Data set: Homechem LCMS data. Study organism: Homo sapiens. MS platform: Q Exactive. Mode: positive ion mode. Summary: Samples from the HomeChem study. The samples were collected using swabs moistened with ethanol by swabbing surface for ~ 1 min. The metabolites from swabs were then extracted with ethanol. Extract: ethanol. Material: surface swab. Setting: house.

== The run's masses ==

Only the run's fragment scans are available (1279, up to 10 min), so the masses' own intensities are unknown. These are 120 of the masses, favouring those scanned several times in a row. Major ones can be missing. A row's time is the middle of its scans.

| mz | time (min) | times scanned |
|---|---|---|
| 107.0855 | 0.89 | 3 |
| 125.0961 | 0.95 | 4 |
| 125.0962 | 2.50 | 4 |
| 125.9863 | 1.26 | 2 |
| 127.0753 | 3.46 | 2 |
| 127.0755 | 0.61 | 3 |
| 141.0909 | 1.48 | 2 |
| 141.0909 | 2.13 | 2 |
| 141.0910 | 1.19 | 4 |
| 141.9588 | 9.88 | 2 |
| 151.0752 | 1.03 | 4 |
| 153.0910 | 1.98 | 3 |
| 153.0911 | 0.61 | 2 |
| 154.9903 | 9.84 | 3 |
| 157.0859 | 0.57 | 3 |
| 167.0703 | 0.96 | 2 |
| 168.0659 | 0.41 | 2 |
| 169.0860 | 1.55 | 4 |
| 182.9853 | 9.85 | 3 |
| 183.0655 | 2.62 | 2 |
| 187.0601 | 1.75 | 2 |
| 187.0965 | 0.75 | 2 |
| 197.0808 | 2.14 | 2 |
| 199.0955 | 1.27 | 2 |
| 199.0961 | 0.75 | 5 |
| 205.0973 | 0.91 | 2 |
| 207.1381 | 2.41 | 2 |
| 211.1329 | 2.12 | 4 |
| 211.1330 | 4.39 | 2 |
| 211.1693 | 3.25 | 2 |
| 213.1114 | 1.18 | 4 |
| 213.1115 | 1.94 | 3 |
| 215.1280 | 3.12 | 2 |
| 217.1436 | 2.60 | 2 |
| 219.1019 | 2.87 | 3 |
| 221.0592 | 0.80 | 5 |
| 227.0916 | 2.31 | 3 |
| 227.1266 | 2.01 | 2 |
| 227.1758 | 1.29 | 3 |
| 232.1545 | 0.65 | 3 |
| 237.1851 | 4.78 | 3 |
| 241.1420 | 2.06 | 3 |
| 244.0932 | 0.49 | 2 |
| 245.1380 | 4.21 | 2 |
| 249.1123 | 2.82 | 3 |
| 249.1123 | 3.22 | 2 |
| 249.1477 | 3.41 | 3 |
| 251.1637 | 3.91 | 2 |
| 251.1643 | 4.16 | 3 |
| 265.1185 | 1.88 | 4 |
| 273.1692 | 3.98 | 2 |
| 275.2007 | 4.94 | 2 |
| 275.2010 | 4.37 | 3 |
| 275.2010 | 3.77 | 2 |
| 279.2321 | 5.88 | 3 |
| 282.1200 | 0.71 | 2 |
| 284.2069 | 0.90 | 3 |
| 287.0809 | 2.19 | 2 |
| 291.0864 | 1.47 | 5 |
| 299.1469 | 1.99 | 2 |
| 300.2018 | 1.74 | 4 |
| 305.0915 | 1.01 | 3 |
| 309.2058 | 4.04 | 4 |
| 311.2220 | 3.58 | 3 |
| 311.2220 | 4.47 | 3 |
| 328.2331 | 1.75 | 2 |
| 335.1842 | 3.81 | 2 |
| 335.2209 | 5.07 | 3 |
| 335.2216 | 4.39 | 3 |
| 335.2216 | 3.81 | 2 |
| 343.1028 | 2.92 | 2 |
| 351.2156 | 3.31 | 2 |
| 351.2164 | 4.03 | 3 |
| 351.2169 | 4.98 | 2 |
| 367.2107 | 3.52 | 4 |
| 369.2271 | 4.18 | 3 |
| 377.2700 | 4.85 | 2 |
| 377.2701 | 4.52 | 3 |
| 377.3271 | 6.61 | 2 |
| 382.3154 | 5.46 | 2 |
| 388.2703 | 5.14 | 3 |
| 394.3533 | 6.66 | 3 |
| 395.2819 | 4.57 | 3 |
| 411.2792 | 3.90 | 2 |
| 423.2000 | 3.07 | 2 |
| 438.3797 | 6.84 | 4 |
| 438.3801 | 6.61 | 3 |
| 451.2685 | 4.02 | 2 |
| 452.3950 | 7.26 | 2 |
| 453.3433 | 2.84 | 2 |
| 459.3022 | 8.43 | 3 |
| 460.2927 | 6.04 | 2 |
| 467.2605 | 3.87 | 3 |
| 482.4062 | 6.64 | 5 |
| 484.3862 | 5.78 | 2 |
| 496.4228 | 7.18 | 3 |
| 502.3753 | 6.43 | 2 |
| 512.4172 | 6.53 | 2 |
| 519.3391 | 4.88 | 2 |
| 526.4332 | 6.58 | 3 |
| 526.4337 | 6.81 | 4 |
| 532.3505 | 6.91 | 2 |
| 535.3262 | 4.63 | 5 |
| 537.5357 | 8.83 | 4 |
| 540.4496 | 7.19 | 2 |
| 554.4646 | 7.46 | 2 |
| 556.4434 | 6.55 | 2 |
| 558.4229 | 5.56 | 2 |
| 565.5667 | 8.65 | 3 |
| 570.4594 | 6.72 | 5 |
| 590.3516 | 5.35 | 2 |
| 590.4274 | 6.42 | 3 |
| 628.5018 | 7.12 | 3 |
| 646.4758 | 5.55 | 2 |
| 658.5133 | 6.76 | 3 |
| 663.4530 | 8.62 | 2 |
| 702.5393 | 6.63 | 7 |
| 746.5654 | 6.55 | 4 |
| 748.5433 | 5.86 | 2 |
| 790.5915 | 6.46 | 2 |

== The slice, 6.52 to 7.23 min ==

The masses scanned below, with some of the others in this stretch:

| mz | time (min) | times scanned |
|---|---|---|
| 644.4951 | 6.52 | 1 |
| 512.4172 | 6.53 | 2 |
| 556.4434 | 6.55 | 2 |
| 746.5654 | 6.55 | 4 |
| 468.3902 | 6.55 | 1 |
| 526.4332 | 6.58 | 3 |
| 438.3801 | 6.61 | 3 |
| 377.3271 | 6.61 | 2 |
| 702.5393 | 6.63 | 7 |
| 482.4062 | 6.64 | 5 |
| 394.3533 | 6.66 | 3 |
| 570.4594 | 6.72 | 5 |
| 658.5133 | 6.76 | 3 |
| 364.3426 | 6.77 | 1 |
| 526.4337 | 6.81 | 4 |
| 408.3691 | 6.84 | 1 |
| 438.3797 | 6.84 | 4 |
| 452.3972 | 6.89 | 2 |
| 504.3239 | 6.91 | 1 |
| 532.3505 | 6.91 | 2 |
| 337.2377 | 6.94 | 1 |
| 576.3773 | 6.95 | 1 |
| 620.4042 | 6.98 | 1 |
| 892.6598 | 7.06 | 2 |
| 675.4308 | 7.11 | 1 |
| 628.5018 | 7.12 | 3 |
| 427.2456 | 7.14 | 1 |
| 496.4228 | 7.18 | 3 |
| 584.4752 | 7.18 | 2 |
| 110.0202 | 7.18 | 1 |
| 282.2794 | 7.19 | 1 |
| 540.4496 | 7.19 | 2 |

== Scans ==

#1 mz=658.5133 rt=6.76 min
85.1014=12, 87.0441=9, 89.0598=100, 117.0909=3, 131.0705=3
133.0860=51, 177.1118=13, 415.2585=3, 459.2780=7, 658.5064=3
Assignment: Small ions: 133.0860 C6H13O3+, 89.0598 C4H9O2+, 87.0441 C4H7O2+, 85.1014 C6H13+.

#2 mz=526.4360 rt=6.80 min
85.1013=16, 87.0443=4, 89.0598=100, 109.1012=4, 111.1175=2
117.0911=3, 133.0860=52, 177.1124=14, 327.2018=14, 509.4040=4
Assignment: Small ions: 133.0860 C6H13O3+, 89.0598 C4H9O2+, 85.1013 C6H13+.

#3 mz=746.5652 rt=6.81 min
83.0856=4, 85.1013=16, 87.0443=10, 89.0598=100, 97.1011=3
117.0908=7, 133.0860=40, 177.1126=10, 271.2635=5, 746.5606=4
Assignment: [M+NH4]+ of C37H76O13; a weak lead is CCCCCCCCCCCCCOCCOCCOCCOCCOCCOCCOCCOCCOCCOCCOCCOCCO or something close to it. (p = 0.50).
Annotated peaks:
85.1013: C6H13+
87.0443: C4H7O2+
89.0598: C4H9O2+
117.0908: C6H13O2+
133.0860: C6H13O3+
177.1126: C8H17O4+
271.2635: C17H35O2+
746.5606: C37H80NO13+ precursor
Candidates for C37H76O13 [M+NH4]+, with the chance of each:
CCCCCCCCCCCCCOCCOCCOCCOCCOCCOCCOCCOCCOCCOCCOCCOCCO: 37%
CC(C)CCCCCCCCCCOCCOCCOCCOCCOCCOCCOCCOCCOCCOCCOCCOCCO: 4%
other: 59%

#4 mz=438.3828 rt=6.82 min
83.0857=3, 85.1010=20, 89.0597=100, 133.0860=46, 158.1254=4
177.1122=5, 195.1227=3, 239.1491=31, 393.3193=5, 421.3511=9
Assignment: Small ions: 133.0860 C6H13O3+, 89.0597 C4H9O2+, 85.1010 C6H13+.

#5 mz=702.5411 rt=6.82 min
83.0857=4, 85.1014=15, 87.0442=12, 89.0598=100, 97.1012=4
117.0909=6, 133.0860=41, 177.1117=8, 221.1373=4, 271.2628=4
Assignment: Small ions: 133.0860 C6H13O3+, 117.0909 C6H13O2+, 89.0598 C4H9O2+, 87.0442 C4H7O2+, 85.1014 C6H13+.

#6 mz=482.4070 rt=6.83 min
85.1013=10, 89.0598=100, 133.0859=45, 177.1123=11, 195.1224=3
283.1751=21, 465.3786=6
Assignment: C25H56NO7+; most likely C25H52O7 as [M+NH4]+. No structure assigned. (p = 0.88). Likely class: Organooxygen compounds.
Annotated peaks:
85.1013: C6H13+
283.1751: C12H27O7+ loss of C13H29N
465.3786: C25H53O7+ loss of NH3
Candidates for C25H52O7 [M+NH4]+, with the chance of each:
CCCCCCCCCCCCCOCCOCCOCCOCCOCCOCCO: 27%
CCCCCCCCCCCC(C)OCCOCCOCCOCCOCCOCCO (in silico): 8%
other: 65%

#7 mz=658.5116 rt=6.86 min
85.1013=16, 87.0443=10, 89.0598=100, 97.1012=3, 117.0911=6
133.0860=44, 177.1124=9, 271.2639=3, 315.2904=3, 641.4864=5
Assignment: [M+NH4]+ of C33H68O11; a weak lead is C13-Alcohol-10-ethoxylate, CCCCCCCCCCCCCOCCOCCOCCOCCOCCOCCOCCOCCOCCOCCO or something close to it. (p = 0.52). Likely class: Organooxygen compounds.
Annotated peaks:
85.1013: C6H13+
87.0443: C4H7O2+
89.0598: C4H9O2+
117.0911: C6H13O2+
133.0860: C6H13O3+
177.1124: C8H17O4+
641.4864: C33H69O11+ loss of NH3
Candidates for C33H68O11 [M+NH4]+, with the chance of each:
C13-Alcohol-10-ethoxylate, CCCCCCCCCCCCCOCCOCCOCCOCCOCCOCCOCCOCCOCCOCCO: 41%
CC(C)CCCCCCCCCCOCCOCCOCCOCCOCCOCCOCCOCCOCCOCCO: 5%
other: 54%

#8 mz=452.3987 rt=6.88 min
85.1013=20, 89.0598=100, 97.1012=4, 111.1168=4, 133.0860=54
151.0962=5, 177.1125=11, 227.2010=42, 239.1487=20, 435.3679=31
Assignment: Small ions: 133.0860 C6H13O3+, 89.0598 C4H9O2+, 85.1013 C6H13+.

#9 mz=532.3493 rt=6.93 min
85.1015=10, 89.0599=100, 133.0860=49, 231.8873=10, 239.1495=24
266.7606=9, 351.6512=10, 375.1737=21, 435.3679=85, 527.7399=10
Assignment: C24H54NO9S+; most likely C24H50O9S as [M+NH4]+. No structure assigned. This scan alone may not settle the call. (p = 0.78).
Annotated peaks:
85.1015: C6H13+
89.0599: C4H9O2+
133.0860: C6H13O3+
239.1495: C10H23O6+
435.3679: C24H51O6+ loss of H3NO3S
Candidates for C24H50O9S [M+NH4]+, with the chance of each:
CCCCCCCCCCCCCCOCCOCCOCCOCCOCCOS(=O)(=O)O: 41%
other: 59%

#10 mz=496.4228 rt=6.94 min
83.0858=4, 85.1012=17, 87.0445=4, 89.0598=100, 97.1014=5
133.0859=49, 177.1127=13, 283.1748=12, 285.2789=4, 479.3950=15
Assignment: [M+NH4]+ of C26H54O7; a weak lead is 3,6,9,12,15,18-Hexaoxadotriacontan-1-ol, CCCCCCCCCCCCCCOCCOCCOCCOCCOCCOCCO or something close to it. (p = 0.59). Likely class: Organooxygen compounds.
Annotated peaks:
83.0858: C6H11+
85.1012: C6H13+
87.0445: C4H7O2+
97.1014: C7H13+
283.1748: C12H27O7+
479.3950: C26H55O7+ loss of NH3

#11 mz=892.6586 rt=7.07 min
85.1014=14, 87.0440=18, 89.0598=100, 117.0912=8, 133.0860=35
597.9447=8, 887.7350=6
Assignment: [M+NH4]+ of C44H90O16; a weak lead is CCCCCCCCCCCCCCOCCOCCOCCOCCOCCOCCOCCOCCOCCOCCOCCOCCOCCOCCOCCO or something close to it. (p = 0.52).
Annotated peaks:
85.1014: C6H13+
87.0440: C4H7O2+
89.0598: C4H9O2+
117.0912: C6H13O2+
133.0860: C6H13O3+
Candidates for C44H90O16 [M+NH4]+, with the chance of each:
CCCCCCCCCCCCCCOCCOCCOCCOCCOCCOCCOCCOCCOCCOCCOCCOCCOCCOCCOCCO: 33%
other: 67%

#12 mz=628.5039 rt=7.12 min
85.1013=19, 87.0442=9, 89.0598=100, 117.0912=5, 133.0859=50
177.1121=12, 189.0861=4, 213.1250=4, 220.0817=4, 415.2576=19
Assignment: Small ions: 133.0859 C6H13O3+, 89.0598 C4H9O2+, 87.0442 C4H7O2+, 85.1013 C6H13+.

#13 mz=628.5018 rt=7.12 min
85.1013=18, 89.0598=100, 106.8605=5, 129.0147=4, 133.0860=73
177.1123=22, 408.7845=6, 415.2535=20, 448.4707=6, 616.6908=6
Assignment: [M+NH4]+ of C32H66O10; a weak lead is CCCCCCCCCCCCCCOCCOCCOCCOCCOCCOCCOCCOCCOCCO or something close to it. (p = 0.64). Likely class: Organooxygen compounds.
Annotated peaks:
85.1013: C6H13+
89.0598: C4H9O2+
133.0860: C6H13O3+
177.1123: C8H17O4+
415.2535: C18H39O10+

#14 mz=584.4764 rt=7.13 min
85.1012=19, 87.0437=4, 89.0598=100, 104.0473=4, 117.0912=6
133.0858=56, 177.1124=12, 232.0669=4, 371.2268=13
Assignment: [M+NH4]+ of C30H62O9; a weak lead is CCCCCCCCCCCCCCOCCOCCOCCOCCOCCOCCOCCOCCO or something close to it. (p = 0.64). Likely class: Organooxygen compounds.
Annotated peaks:
85.1012: C6H13+
89.0598: C4H9O2+
117.0912: C6H13O2+
133.0858: C6H13O3+
177.1124: C8H17O4+
371.2268: C16H35O9+

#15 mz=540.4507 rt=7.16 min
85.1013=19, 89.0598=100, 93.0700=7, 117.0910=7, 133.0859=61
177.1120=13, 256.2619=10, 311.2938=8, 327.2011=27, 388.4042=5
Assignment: Small ions: 133.0859 C6H13O3+, 117.0910 C6H13O2+, 93.0700 C7H9+, 89.0598 C4H9O2+, 85.1013 C6H13+.

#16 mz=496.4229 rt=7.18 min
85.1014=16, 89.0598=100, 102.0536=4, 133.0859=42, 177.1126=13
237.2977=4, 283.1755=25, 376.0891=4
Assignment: C26H58NO7+; most likely C26H54O7 as [M+NH4]+. No structure assigned. (p = 0.90). Likely class: Organooxygen compounds.
Annotated peaks:
85.1014: C6H13+
283.1755: C12H27O7+

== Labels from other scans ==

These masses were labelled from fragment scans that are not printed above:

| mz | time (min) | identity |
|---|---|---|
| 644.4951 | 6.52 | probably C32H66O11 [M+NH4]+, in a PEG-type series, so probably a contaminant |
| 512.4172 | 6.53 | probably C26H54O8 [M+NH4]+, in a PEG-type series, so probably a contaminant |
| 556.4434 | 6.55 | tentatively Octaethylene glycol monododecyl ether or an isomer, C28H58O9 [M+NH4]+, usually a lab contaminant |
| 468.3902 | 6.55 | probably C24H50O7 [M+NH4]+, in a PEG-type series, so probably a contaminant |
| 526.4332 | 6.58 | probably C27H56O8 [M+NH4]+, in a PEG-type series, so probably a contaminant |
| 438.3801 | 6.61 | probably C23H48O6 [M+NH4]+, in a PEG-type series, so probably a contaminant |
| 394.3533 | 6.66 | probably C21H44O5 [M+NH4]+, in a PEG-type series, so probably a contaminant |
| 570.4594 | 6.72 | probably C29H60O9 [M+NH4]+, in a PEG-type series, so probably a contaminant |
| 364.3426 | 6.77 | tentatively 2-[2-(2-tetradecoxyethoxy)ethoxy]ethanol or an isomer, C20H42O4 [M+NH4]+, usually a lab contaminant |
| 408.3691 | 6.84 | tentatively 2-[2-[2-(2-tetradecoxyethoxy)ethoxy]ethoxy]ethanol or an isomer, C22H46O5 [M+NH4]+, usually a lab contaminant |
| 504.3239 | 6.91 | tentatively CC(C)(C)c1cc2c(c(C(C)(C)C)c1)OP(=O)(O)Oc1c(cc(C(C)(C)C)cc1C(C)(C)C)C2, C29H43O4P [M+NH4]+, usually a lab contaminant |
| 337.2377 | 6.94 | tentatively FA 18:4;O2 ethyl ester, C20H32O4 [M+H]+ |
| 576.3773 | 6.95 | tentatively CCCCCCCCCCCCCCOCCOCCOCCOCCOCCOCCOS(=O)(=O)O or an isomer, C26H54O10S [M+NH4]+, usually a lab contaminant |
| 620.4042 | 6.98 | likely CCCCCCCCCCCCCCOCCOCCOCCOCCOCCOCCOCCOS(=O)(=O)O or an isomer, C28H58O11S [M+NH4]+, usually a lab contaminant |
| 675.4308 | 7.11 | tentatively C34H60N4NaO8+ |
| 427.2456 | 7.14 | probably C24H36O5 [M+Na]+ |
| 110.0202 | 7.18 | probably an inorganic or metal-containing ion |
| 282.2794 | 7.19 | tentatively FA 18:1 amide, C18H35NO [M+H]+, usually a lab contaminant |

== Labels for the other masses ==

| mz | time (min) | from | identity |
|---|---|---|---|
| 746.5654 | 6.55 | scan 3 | tentatively CCCCCCCCCCCCCOCCOCCOCCOCCOCCOCCOCCOCCOCCOCCOCCOCCO or an isomer, C37H76O13 [M+NH4]+, usually a lab contaminant |
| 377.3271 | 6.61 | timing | probably [M+H]+ of the molecule that gives 394.3533 (C21H44O5), in a PEG-type series, so probably a contaminant |
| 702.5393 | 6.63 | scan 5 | unassigned |
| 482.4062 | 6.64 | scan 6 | probably C25H52O7 [M+NH4]+, in a PEG-type series, so probably a contaminant |
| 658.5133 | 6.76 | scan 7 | tentatively C13-Alcohol-10-ethoxylate or an isomer, C33H68O11 [M+NH4]+, usually a lab contaminant |
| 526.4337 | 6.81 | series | likely an ethoxylated polymer, in a series 44.026 Da apart in neutral mass |
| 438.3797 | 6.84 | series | likely an ethoxylated polymer, in a series 44.026 Da apart in neutral mass |
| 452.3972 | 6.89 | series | likely an ethoxylated polymer, in a series 44.026 Da apart in neutral mass |
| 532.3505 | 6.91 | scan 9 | probably C24H50O9S [M+NH4]+, in a PEG-type series, so probably a contaminant |
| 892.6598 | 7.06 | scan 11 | tentatively CCCCCCCCCCCCCCOCCOCCOCCOCCOCCOCCOCCOCCOCCOCCOCCOCCOCCOCCOCCO or an isomer, C44H90O16 [M+NH4]+, usually a lab contaminant |
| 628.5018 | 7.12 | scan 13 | tentatively CCCCCCCCCCCCCCOCCOCCOCCOCCOCCOCCOCCOCCOCCO or an isomer, C32H66O10 [M+NH4]+, usually a lab contaminant |
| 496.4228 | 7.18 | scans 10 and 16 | tentatively 3,6,9,12,15,18-Hexaoxadotriacontan-1-ol or an isomer, C26H54O7 [M+NH4]+, usually a lab contaminant |
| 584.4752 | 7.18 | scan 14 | tentatively CCCCCCCCCCCCCCOCCOCCOCCOCCOCCOCCOCCOCCO or an isomer, C30H62O9 [M+NH4]+, usually a lab contaminant |
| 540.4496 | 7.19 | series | likely an ethoxylated polymer, in a series 44.026 Da apart in neutral mass |

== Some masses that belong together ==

- At 6.66 min, 2 masses probably come from one molecule, C21H44O5, in a PEG-type series, so probably a contaminant: 394.3533 [M+NH4]+ and 377.3271 [M+H]+.